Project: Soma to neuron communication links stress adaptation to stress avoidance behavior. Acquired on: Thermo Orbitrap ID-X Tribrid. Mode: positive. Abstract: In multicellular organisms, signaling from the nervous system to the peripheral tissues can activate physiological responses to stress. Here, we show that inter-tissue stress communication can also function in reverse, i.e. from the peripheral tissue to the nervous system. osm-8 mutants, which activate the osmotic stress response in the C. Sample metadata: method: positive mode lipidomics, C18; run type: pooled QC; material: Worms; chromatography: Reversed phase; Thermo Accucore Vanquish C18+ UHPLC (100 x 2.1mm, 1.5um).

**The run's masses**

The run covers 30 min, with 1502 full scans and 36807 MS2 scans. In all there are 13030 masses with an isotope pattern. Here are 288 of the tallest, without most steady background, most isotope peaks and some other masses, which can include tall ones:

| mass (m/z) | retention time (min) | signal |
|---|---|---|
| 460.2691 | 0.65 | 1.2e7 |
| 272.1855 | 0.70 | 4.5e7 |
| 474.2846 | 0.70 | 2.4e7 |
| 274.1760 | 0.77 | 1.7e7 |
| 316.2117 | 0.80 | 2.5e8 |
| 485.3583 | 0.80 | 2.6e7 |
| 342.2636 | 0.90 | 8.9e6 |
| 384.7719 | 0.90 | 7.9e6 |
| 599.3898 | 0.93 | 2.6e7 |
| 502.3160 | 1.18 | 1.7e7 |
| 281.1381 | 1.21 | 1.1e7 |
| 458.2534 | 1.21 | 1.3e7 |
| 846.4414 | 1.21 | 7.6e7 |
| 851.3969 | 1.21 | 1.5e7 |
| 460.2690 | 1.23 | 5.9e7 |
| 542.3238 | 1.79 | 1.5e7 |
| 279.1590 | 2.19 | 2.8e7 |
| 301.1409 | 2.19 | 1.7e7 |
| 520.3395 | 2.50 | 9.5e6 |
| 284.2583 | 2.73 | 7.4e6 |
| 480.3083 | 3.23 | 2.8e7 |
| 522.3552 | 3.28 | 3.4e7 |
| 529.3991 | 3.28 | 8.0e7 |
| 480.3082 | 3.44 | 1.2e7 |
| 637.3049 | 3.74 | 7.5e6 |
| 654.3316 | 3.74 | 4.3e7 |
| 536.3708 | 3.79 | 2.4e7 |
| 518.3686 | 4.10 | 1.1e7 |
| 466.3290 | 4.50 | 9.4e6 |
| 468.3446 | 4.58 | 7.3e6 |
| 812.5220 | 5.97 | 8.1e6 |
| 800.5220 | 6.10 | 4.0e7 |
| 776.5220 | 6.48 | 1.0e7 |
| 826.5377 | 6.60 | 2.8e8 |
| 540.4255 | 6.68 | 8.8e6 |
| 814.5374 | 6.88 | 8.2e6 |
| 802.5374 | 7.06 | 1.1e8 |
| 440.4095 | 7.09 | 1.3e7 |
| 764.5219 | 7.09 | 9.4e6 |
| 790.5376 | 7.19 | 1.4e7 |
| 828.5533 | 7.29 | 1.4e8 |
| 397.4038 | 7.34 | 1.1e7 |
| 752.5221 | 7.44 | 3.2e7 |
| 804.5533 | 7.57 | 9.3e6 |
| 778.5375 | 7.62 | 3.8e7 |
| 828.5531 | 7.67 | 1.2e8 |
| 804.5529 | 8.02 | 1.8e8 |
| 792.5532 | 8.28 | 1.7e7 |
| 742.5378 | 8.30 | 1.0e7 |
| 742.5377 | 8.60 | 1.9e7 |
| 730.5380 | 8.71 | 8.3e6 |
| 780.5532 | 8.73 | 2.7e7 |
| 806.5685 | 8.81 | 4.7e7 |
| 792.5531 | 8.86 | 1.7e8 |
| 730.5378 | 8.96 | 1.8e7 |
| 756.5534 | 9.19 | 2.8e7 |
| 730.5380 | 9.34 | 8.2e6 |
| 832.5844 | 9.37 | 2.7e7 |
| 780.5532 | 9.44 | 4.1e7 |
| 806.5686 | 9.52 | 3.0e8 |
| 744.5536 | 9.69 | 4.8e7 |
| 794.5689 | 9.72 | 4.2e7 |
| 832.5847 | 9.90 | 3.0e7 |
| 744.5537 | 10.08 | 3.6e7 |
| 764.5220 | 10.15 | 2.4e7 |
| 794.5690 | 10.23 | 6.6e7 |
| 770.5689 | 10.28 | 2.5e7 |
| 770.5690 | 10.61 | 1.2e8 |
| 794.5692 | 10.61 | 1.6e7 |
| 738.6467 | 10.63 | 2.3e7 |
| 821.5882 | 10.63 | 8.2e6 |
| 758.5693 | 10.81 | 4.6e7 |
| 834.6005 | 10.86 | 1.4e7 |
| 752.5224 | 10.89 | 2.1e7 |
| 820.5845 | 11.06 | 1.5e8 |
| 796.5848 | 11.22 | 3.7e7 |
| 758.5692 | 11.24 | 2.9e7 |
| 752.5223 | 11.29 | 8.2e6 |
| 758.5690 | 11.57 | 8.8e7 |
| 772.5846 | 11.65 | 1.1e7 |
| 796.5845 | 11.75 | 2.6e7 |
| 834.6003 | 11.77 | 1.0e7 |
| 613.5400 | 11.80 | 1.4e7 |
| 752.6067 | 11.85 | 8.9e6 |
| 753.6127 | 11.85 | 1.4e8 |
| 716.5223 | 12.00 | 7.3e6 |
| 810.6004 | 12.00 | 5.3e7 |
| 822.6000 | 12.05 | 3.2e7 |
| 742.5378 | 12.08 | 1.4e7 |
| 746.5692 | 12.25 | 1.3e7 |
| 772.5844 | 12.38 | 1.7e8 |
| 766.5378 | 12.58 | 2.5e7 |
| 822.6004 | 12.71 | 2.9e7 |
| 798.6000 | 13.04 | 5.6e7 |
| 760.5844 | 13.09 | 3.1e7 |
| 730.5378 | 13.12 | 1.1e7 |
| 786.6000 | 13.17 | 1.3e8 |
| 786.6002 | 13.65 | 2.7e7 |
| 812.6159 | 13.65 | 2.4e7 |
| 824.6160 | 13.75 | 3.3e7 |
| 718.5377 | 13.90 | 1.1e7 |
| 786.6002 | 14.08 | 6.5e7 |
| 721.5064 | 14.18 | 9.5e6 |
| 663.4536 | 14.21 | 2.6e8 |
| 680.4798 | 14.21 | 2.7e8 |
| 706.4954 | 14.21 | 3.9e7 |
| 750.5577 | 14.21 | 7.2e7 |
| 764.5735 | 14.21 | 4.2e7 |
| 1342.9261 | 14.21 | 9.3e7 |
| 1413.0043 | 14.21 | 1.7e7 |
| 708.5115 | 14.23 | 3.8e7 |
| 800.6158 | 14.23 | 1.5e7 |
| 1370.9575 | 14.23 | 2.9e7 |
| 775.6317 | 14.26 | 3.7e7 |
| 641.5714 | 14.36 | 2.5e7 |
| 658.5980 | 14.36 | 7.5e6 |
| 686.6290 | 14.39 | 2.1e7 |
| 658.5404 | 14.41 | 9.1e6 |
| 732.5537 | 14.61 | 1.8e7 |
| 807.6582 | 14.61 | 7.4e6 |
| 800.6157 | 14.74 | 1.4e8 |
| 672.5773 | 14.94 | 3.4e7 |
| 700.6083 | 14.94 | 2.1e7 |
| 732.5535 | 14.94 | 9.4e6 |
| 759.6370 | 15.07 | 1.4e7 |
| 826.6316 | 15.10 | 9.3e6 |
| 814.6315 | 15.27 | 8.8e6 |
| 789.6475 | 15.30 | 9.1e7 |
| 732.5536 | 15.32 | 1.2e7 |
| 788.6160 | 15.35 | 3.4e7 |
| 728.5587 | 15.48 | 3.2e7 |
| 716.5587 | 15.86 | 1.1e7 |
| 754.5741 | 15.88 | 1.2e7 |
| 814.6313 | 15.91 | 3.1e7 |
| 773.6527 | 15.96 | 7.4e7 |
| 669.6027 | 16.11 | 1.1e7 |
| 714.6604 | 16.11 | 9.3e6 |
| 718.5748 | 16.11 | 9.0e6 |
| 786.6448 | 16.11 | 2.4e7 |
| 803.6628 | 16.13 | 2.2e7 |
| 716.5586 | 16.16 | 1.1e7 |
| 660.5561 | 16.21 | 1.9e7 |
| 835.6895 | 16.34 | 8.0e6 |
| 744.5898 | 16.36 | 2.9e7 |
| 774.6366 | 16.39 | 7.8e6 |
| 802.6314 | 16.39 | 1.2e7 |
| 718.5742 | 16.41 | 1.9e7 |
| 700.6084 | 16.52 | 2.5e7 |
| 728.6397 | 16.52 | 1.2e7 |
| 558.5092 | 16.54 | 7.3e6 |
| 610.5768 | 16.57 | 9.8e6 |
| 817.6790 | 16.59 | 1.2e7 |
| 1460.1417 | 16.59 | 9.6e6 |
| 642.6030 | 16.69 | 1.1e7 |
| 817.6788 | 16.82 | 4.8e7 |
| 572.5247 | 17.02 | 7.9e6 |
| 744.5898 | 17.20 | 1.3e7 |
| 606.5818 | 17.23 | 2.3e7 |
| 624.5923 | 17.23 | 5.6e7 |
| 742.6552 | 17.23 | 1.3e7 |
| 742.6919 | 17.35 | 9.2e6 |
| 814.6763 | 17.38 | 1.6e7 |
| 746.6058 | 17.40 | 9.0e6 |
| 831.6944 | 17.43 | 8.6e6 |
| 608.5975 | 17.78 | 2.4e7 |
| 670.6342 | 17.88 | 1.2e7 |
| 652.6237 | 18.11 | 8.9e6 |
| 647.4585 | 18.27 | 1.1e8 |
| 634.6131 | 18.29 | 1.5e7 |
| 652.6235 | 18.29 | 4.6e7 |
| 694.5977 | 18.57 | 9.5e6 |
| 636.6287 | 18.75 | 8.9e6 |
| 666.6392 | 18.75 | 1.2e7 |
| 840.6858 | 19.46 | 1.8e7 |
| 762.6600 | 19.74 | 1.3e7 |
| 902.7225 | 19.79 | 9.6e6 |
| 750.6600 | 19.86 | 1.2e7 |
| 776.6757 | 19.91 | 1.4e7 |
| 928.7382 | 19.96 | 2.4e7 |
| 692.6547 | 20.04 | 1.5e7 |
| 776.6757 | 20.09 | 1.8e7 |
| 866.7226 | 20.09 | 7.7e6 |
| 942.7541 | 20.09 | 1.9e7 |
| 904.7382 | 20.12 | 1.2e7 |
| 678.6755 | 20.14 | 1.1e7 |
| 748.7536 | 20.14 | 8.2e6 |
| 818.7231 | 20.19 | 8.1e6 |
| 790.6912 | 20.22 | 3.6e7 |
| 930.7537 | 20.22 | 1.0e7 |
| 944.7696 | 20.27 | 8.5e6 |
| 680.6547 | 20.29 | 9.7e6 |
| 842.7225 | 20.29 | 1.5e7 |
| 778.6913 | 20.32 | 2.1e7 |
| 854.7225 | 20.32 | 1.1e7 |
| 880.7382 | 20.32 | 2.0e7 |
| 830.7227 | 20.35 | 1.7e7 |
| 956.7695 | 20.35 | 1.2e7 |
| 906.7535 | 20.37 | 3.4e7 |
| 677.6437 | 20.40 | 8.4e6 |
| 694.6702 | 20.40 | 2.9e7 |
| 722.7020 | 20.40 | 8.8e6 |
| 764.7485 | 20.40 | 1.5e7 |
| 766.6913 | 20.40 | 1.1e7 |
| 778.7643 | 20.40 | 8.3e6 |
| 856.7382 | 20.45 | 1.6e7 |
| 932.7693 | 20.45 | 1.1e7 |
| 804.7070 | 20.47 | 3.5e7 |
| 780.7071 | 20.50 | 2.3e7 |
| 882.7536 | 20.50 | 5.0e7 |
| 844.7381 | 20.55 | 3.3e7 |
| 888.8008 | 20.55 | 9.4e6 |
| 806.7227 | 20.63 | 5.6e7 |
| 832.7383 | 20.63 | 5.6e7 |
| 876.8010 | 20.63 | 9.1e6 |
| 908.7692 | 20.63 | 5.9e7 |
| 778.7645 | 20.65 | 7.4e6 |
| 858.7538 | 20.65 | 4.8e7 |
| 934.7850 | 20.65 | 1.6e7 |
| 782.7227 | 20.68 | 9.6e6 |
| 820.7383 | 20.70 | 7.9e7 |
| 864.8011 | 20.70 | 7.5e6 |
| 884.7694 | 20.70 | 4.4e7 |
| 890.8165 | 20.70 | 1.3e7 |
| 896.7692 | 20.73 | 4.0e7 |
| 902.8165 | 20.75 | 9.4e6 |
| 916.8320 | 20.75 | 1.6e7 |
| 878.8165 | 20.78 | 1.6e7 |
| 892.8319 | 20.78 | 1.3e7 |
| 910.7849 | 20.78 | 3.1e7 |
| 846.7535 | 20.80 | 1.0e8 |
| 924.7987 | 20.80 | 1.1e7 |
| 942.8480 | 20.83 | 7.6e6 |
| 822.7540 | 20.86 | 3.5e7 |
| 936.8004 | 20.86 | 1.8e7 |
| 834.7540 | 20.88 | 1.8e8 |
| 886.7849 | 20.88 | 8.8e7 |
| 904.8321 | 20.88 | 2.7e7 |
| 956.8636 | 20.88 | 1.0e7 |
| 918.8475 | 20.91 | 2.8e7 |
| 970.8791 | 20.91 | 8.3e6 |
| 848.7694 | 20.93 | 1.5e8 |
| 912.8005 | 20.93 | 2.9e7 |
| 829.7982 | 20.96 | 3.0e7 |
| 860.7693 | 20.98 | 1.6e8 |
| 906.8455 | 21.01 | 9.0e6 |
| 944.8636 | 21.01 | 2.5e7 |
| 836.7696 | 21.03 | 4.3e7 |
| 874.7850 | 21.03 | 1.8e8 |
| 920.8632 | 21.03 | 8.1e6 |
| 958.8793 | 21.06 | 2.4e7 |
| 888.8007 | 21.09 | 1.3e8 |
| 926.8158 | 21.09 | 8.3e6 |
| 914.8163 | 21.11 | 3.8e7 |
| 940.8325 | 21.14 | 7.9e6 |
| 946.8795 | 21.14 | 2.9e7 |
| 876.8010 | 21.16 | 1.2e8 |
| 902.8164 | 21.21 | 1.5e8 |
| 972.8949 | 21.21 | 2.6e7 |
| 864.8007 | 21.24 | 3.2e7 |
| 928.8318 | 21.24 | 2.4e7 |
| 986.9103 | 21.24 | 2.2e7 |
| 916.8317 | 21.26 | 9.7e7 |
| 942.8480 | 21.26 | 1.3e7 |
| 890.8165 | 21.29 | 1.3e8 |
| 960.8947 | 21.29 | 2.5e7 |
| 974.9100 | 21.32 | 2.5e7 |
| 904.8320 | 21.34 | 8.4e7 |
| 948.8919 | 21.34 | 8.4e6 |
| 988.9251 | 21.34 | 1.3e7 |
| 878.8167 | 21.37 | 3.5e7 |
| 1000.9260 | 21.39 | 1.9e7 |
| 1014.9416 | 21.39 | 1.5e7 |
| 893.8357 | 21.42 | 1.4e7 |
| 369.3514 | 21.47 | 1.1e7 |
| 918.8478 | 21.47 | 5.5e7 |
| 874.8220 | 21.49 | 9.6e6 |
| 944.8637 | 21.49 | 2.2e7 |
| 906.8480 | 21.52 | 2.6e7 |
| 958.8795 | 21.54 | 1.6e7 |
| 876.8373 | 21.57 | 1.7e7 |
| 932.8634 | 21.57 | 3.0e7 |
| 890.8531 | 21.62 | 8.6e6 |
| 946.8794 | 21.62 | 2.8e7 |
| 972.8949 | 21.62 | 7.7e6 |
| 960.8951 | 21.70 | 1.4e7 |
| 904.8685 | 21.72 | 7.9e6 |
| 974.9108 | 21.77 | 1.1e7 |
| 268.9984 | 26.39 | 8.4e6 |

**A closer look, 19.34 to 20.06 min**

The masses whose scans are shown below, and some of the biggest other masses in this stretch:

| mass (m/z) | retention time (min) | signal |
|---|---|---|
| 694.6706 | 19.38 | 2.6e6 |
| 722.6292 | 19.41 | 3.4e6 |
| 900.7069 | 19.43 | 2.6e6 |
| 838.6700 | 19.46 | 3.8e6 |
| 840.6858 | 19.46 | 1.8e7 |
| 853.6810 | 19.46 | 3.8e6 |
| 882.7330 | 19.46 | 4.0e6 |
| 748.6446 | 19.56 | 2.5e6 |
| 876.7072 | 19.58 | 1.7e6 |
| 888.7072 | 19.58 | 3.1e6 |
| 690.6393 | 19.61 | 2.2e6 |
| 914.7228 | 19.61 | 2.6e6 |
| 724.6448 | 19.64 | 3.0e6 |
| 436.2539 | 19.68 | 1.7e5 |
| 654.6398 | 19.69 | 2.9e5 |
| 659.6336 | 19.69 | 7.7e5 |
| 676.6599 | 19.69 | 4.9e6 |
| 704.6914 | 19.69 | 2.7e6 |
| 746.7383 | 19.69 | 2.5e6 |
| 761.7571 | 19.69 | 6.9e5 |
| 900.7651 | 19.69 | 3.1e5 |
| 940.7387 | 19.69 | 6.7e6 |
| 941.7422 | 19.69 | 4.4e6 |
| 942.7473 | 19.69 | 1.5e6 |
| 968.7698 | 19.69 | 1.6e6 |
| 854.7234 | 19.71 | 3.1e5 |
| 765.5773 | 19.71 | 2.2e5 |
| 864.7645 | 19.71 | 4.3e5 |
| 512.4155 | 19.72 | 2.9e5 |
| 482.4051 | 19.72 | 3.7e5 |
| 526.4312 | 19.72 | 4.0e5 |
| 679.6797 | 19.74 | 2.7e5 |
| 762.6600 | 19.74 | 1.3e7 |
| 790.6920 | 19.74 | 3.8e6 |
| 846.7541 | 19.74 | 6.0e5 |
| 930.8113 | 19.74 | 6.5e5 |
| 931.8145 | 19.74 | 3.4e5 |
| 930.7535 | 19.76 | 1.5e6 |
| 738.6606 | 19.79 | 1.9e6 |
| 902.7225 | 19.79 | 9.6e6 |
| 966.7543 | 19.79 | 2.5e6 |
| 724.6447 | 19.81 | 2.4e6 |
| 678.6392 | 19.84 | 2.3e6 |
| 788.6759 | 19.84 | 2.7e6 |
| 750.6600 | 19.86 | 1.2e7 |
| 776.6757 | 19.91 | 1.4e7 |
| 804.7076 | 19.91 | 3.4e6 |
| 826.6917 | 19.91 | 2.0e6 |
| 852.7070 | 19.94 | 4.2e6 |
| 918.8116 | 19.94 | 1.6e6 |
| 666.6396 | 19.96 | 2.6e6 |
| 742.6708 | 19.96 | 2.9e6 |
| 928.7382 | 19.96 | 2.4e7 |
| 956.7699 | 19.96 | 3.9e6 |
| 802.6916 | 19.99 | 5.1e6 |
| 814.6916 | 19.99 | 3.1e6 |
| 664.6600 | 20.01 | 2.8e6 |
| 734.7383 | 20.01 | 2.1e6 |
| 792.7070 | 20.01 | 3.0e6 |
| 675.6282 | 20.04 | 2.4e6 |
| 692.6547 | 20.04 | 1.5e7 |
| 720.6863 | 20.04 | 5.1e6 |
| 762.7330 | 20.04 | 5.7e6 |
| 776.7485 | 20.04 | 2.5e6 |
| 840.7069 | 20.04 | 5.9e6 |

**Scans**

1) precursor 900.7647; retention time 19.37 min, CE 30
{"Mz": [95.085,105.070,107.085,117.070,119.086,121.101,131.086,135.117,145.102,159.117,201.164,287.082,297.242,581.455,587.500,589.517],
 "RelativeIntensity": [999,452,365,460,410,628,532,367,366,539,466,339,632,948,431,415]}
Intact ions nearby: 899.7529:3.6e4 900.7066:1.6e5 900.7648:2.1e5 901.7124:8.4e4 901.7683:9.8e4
Best ion formula, uncertain: C56H102NO7+.
Peaks:
m/z 95.085 C7H11+
m/z 105.070 C8H9+
m/z 107.085 C8H11+
m/z 117.070 C9H9+
m/z 119.086 C9H11+
m/z 121.101 C9H13+
m/z 131.086 C10H11+
m/z 135.117 C10H15+
m/z 145.102 C11H13+
m/z 159.117 C12H15+
m/z 201.164 C15H21+
m/z 297.242 C18H33O3+
m/z 589.517 C38H69O4+

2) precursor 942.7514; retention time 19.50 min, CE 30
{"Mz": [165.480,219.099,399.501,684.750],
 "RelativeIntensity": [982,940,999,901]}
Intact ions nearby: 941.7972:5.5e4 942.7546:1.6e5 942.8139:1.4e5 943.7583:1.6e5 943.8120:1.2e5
Best ion formula, uncertain: C61H100NO6+. This scan alone may not settle the call. Some main peaks are unassigned, so the spectrum may be mixed.

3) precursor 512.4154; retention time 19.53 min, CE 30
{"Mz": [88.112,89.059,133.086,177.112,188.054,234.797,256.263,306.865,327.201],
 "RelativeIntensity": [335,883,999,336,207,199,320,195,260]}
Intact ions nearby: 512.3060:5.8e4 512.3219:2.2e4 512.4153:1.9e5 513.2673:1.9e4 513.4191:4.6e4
The ion is C26H58NO8+. Likely class: Organooxygen compounds.
Peaks:
m/z 89.059 C4H9O2+
m/z 133.086 C6H13O3+
m/z 177.112 C8H17O4+
m/z 256.263 C16H34NO+
m/z 327.201 C14H31O8+

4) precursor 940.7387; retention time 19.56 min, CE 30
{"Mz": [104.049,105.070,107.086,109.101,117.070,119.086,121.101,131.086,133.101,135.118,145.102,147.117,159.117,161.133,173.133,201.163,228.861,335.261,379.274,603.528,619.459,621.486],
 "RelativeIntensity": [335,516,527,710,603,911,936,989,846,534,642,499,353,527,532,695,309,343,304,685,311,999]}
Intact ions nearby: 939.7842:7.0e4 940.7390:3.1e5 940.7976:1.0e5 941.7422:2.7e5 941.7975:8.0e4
The ion is C61H98NO6+. Likely class: Glycerolipids.
Peaks:
m/z 105.070 C8H9+
m/z 107.086 C8H11+
m/z 109.101 C8H13+
m/z 117.070 C9H9+
m/z 119.086 C9H11+
m/z 121.101 C9H13+
m/z 131.086 C10H11+
m/z 133.101 C10H13+
m/z 145.102 C11H13+
m/z 147.117 C11H15+
m/z 159.117 C12H15+
m/z 161.133 C12H17+
m/z 173.133 C13H17+
m/z 201.163 C15H21+
m/z 619.459 C40H61NO4+•
m/z 621.486 C41H65O4+

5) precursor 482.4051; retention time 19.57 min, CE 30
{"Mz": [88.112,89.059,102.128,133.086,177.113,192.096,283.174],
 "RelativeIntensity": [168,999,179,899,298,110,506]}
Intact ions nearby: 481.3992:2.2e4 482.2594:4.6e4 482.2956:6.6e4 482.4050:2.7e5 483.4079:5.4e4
Likely formula C25H52O7 ([M+NH4]+, ion C25H56NO7+). Likely class: Organooxygen compounds.
Peaks:
m/z 283.174 C12H27O7+
Ranked candidates for C25H52O7 [M+NH4]+:
0.28 CCCCCCCCCCCCCOCCOCCOCCOCCOCCOCCO
0.06 CCCCCCCCCCCC(C)OCCOCCOCCOCCOCCOCCO (in silico)
0.66 none of these

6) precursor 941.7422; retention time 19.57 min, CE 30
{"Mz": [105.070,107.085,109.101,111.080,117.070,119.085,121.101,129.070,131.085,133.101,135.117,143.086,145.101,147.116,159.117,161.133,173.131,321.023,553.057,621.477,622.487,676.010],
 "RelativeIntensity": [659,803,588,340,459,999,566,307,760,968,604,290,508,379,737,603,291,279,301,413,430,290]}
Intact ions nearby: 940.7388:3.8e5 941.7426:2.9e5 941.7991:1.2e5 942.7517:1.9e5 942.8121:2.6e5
Best ion formula, uncertain: C61H98NO6+.

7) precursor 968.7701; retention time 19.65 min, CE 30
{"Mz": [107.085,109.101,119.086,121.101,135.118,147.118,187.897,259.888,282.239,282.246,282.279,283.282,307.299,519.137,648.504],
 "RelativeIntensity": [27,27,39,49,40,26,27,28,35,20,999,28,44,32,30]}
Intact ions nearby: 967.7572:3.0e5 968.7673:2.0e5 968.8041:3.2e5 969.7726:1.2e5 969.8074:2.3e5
Best ion formula, uncertain: C63H102NO6+. This scan alone may not settle the call. The spectrum may be mixed.
Peaks:
m/z 121.101 C9H13+
m/z 282.279 C18H36NO+
m/z 307.299 C21H39O+

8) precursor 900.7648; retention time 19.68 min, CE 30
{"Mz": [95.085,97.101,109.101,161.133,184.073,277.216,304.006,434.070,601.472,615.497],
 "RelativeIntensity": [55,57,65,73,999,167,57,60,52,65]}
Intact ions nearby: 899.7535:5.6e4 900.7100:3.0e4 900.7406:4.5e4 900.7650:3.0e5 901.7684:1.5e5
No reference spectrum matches. No confident formula. Low-mass fragments fit 109.101 C8H13+, 97.101 C7H13+, 95.085 C7H11+.

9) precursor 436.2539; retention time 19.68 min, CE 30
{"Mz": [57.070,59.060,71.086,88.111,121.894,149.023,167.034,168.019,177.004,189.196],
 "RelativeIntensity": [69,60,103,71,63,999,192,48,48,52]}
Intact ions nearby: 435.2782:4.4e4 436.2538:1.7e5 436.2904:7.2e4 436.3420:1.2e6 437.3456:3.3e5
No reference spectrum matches. No confident formula. Low-mass fragments fit 88.111 C5H14N+, 71.086 C5H11+, 59.060 C2H7N2+, 57.070 C4H9+. The spectrum may be mixed.

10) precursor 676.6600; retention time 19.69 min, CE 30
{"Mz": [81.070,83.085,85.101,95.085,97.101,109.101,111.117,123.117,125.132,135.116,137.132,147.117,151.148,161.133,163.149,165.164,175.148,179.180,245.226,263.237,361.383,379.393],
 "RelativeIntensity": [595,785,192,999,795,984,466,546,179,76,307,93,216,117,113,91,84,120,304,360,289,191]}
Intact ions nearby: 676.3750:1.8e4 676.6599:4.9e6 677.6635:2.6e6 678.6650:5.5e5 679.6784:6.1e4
Likely formula C44H82O3 ([M+NH4]+, ion C44H86NO3+).
Peaks:
m/z 81.070 C6H9+
m/z 83.085 C6H11+
m/z 85.101 C6H13+
m/z 95.085 C7H11+
m/z 97.101 C7H13+
m/z 109.101 C8H13+
m/z 111.117 C8H15+
m/z 123.117 C9H15+
m/z 125.132 C9H17+
m/z 135.116 C10H15+
m/z 137.132 C10H17+
m/z 147.117 C11H15+
m/z 151.148 C11H19+
m/z 161.133 C12H17+
m/z 165.164 C12H21+
m/z 175.148 C13H19+
m/z 179.180 C13H23+
m/z 245.226 C18H29+
m/z 263.237 C18H31O+
m/z 379.393 C26H51O+

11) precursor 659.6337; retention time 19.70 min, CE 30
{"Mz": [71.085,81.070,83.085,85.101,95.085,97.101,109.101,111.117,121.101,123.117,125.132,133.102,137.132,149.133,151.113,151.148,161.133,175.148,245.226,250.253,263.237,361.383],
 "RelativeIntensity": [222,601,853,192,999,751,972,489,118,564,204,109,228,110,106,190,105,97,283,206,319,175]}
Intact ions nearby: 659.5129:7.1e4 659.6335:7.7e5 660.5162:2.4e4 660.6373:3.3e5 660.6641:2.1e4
Elutes with scan 10, and the two masses fit one molecule, C44H82O3, as [M+NH4]+ there and [M+H]+ here. From this scan alone: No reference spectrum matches. Tentative formulas, best first: C44H83O3+ 0.85. Top candidate: [M+H]+ of C44H82O3. If C44H83O3+: fragment formulas: 361.383 C26H49+, 263.237 C18H31O+, 245.226 C18H29+, 175.148 C13H19+, 161.133 C12H17+, 151.148 C11H19+, 149.133 C11H17+, 137.132 C10H17+, 133.102 C10H13+, 125.132 C9H17+, 123.117 C9H15+, 121.101 C9H13+, 111.117 C8H15+, 109.101 C8H13+, 97.101 C7H13+, 95.085 C7H11+, 85.101 C6H13+, 83.085 C6H11+, 81.070 C6H9+, 71.085 C5H11+.

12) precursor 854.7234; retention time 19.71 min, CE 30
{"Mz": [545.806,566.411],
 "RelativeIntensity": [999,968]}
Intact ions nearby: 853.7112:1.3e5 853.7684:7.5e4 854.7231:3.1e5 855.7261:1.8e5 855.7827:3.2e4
Best ion formula, uncertain: C54H96NO6+. This scan alone may not settle the call. Some main peaks are unassigned, so the spectrum may be mixed.

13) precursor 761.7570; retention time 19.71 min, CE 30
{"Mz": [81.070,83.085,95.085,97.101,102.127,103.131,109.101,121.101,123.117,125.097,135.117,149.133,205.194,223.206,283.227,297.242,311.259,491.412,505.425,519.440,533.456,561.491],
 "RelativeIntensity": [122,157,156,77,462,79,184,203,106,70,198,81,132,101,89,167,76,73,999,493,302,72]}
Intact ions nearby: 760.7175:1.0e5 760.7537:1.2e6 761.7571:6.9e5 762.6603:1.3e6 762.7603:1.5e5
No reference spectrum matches. No confident formula. Low-mass fragments fit 135.117 C10H15+, 121.101 C9H13+, 109.101 C8H13+, 102.127 C6H16N+, 97.101 C7H13+, 95.085 C7H11+, 83.085 C6H11+, 81.070 C6H9+.

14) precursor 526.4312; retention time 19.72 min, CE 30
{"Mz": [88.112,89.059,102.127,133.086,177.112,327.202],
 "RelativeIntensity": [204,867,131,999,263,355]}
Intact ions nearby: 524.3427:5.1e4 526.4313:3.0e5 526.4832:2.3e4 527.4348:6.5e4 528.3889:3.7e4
The ion is C27H60NO8+. Likely class: Organooxygen compounds.

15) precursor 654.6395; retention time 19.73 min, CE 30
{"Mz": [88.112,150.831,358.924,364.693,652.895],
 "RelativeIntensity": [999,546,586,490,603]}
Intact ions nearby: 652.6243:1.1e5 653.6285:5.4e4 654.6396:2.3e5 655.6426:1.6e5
Best ion formula, uncertain: C41H84NO4+. Some main peaks are unassigned, so the spectrum may be mixed.

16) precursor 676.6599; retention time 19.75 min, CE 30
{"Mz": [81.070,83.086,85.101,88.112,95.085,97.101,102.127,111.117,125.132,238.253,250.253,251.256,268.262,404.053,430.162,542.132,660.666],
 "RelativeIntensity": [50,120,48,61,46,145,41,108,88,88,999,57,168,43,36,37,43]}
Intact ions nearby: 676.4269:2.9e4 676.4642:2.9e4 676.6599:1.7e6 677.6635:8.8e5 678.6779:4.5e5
The ion is C44H86NO3+. Likely class: Sphingolipids.
Peaks:
m/z 81.070 C6H9+
m/z 83.086 C6H11+
m/z 85.101 C6H13+
m/z 88.112 C5H14N+
m/z 95.085 C7H11+
m/z 97.101 C7H13+
m/z 102.127 C6H16N+
m/z 111.117 C8H15+
m/z 125.132 C9H17+
m/z 238.253 C16H32N+
m/z 250.253 C17H32N+
m/z 268.262 C17H34NO+

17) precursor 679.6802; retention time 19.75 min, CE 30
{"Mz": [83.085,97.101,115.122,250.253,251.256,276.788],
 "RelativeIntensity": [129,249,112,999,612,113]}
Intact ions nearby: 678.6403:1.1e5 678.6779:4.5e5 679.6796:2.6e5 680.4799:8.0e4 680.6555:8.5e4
Best ion formula, uncertain: C44H88NO3+. What was isolated is the M+1 isotope of that ion.

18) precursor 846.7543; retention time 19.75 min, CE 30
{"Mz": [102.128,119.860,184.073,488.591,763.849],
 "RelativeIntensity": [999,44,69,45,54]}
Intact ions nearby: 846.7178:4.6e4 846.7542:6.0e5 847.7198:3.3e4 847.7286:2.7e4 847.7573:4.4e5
Best ion formula, uncertain: C53H100NO6+.

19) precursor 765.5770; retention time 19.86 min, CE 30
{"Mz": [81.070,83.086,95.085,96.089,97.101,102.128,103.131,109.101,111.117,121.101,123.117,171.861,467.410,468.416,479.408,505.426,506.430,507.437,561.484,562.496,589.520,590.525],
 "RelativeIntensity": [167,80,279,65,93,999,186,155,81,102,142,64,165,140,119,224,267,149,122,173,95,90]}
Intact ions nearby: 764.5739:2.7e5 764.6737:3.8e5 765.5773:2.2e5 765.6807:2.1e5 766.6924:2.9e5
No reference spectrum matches. No confident formula. Mass differences fit C8H13NO5 to 562.496. Low-mass fragments fit 123.117 C9H15+, 121.101 C9H13+, 111.117 C8H15+, 109.101 C8H13+, 102.128 C6H16N+, 97.101 C7H13+, 95.085 C7H11+, 83.086 C6H11+, 81.070 C6H9+.

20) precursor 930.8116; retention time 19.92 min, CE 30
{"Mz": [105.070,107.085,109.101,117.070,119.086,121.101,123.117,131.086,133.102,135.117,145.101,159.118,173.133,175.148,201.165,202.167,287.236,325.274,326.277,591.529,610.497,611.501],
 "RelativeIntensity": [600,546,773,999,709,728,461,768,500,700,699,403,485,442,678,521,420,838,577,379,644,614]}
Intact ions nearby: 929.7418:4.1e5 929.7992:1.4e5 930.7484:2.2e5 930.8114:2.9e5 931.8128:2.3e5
Best ion formula, uncertain: C58H108NO7+.
Peaks:
m/z 105.070 C8H9+
m/z 107.085 C8H11+
m/z 109.101 C8H13+
m/z 117.070 C9H9+
m/z 119.086 C9H11+
m/z 121.101 C9H13+
m/z 123.117 C9H15+
m/z 131.086 C10H11+
m/z 133.102 C10H13+
m/z 135.117 C10H15+
m/z 145.101 C11H13+
m/z 173.133 C13H17+
m/z 175.148 C13H19+
m/z 287.236 C20H31O+
m/z 325.274 C20H37O3+

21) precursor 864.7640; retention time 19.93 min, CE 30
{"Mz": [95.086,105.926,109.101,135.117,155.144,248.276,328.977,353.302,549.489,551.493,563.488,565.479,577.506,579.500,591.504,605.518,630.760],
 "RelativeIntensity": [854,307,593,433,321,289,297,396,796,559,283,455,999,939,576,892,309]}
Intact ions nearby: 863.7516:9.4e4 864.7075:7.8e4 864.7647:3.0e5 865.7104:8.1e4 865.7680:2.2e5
The ion is C53H102NO7+.

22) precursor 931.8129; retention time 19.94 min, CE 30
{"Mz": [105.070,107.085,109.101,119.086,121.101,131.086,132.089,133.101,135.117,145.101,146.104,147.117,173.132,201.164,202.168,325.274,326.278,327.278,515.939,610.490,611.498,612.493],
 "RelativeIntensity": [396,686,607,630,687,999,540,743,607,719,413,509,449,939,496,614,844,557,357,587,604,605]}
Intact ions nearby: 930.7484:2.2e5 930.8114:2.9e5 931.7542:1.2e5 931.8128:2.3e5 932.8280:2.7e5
Best ion formula, uncertain: C58H108NO7+.

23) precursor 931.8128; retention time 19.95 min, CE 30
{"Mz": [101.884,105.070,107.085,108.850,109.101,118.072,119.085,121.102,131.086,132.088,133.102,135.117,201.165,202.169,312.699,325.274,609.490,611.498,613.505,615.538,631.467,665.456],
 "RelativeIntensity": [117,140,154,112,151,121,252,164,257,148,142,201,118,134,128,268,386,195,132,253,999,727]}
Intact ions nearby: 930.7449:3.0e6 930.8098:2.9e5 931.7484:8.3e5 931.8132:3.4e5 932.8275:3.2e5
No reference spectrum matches. No confident formula. Low-mass fragments fit 135.117 C10H15+, 131.086 C10H11+, 119.085 C9H11+, 107.085 C8H11+, 105.070 C8H9+. The spectrum may be mixed.

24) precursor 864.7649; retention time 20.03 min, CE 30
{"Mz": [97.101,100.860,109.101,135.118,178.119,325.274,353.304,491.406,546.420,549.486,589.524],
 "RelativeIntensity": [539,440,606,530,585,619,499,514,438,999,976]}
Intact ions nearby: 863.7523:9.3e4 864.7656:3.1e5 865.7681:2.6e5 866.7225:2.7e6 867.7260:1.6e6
Best ion formula, uncertain: C53H102NO7+.
Peaks:
m/z 97.101 C7H13+
m/z 109.101 C8H13+
m/z 325.274 C20H37O3+
m/z 353.304 C22H41O3+
m/z 549.486 C35H65O4+

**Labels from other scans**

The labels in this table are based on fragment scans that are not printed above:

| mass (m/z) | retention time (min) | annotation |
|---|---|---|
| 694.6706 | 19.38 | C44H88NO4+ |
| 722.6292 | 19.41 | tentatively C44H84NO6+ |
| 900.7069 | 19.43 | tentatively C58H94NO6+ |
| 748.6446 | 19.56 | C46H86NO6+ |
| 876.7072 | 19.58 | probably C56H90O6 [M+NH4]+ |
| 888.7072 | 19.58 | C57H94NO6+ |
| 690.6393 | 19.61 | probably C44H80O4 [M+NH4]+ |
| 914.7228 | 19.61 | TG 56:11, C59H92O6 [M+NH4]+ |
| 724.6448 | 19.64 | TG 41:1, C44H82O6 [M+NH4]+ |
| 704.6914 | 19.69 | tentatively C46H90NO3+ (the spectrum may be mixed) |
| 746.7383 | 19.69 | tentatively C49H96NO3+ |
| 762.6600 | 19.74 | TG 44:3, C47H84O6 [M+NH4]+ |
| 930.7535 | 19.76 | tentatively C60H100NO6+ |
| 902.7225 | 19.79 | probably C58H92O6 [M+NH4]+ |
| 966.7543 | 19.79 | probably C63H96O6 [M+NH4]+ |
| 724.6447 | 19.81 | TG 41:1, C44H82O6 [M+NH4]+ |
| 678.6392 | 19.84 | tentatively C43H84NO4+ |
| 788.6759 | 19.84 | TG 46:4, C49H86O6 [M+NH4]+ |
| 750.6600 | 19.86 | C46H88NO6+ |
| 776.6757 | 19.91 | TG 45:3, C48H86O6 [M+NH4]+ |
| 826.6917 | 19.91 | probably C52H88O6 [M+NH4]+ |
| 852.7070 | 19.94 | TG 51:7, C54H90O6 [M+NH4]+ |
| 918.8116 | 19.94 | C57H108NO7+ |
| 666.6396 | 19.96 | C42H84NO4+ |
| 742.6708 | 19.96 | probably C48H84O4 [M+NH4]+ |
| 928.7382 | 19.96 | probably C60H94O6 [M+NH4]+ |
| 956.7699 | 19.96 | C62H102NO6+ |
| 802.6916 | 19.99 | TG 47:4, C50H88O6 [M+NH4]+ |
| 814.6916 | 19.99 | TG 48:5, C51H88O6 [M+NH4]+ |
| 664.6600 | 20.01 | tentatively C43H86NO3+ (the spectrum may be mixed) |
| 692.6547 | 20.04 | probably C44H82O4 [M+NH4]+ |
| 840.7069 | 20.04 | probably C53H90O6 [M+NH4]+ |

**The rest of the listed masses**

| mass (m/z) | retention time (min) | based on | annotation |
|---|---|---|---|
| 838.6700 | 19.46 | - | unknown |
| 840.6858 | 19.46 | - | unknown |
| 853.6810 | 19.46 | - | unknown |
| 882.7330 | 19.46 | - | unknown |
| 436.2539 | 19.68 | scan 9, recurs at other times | unknown (perhaps background, or a peak's tail) |
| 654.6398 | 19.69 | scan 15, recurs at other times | tentatively C41H84NO4+ (the spectrum may be mixed) (perhaps background, or a peak's tail) |
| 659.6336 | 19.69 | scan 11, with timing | probably [M+H]+ of the molecule that gives 676.6599 (C44H82O3) |
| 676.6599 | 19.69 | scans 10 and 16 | probably C44H82O3 [M+NH4]+ |
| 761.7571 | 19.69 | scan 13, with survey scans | probably an isotope peak of 760.7537 |
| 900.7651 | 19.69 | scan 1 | tentatively C56H102NO7+ |
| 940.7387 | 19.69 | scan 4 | C61H98NO6+ |
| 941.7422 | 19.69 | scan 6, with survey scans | probably an isotope peak of 940.7387 |
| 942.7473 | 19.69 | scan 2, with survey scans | probably an isotope peak of 940.7387, and not the ion that its scan alone suggests |
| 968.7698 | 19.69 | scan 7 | tentatively C63H102NO6+ (the spectrum may be mixed) |
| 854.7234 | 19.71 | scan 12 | tentatively C54H96NO6+ (the spectrum may be mixed) |
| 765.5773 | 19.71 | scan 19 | unknown |
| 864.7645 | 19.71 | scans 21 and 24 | probably C53H102NO7+ |
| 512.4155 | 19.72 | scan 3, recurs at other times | C26H58NO8+ (perhaps background, or a peak's tail) |
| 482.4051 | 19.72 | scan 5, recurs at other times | probably C25H52O7 [M+NH4]+ (perhaps background, or a peak's tail) |
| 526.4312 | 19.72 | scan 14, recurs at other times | C27H60NO8+ (perhaps background, or a peak's tail) |
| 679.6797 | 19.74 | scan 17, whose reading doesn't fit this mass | unknown |
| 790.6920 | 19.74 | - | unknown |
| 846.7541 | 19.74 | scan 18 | tentatively C53H100NO6+ |
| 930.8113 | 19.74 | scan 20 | tentatively C58H108NO7+ |
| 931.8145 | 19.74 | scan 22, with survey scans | probably an isotope peak of 930.8113 |
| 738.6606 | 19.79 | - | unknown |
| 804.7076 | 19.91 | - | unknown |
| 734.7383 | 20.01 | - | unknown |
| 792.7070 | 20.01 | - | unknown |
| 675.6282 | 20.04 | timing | probably [M+H]+ of the molecule that gives 692.6547 (C44H82O4) |
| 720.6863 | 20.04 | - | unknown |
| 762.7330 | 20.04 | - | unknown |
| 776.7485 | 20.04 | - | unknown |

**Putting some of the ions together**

- At 19.69 min, 2 masses probably come from one molecule, C44H82O3: 676.6599 [M+NH4]+ and 659.6336 [M+H]+.
- At 20.04 min, 2 masses probably come from one molecule, C44H82O4: 692.6547 [M+NH4]+ and 675.6282 [M+H]+.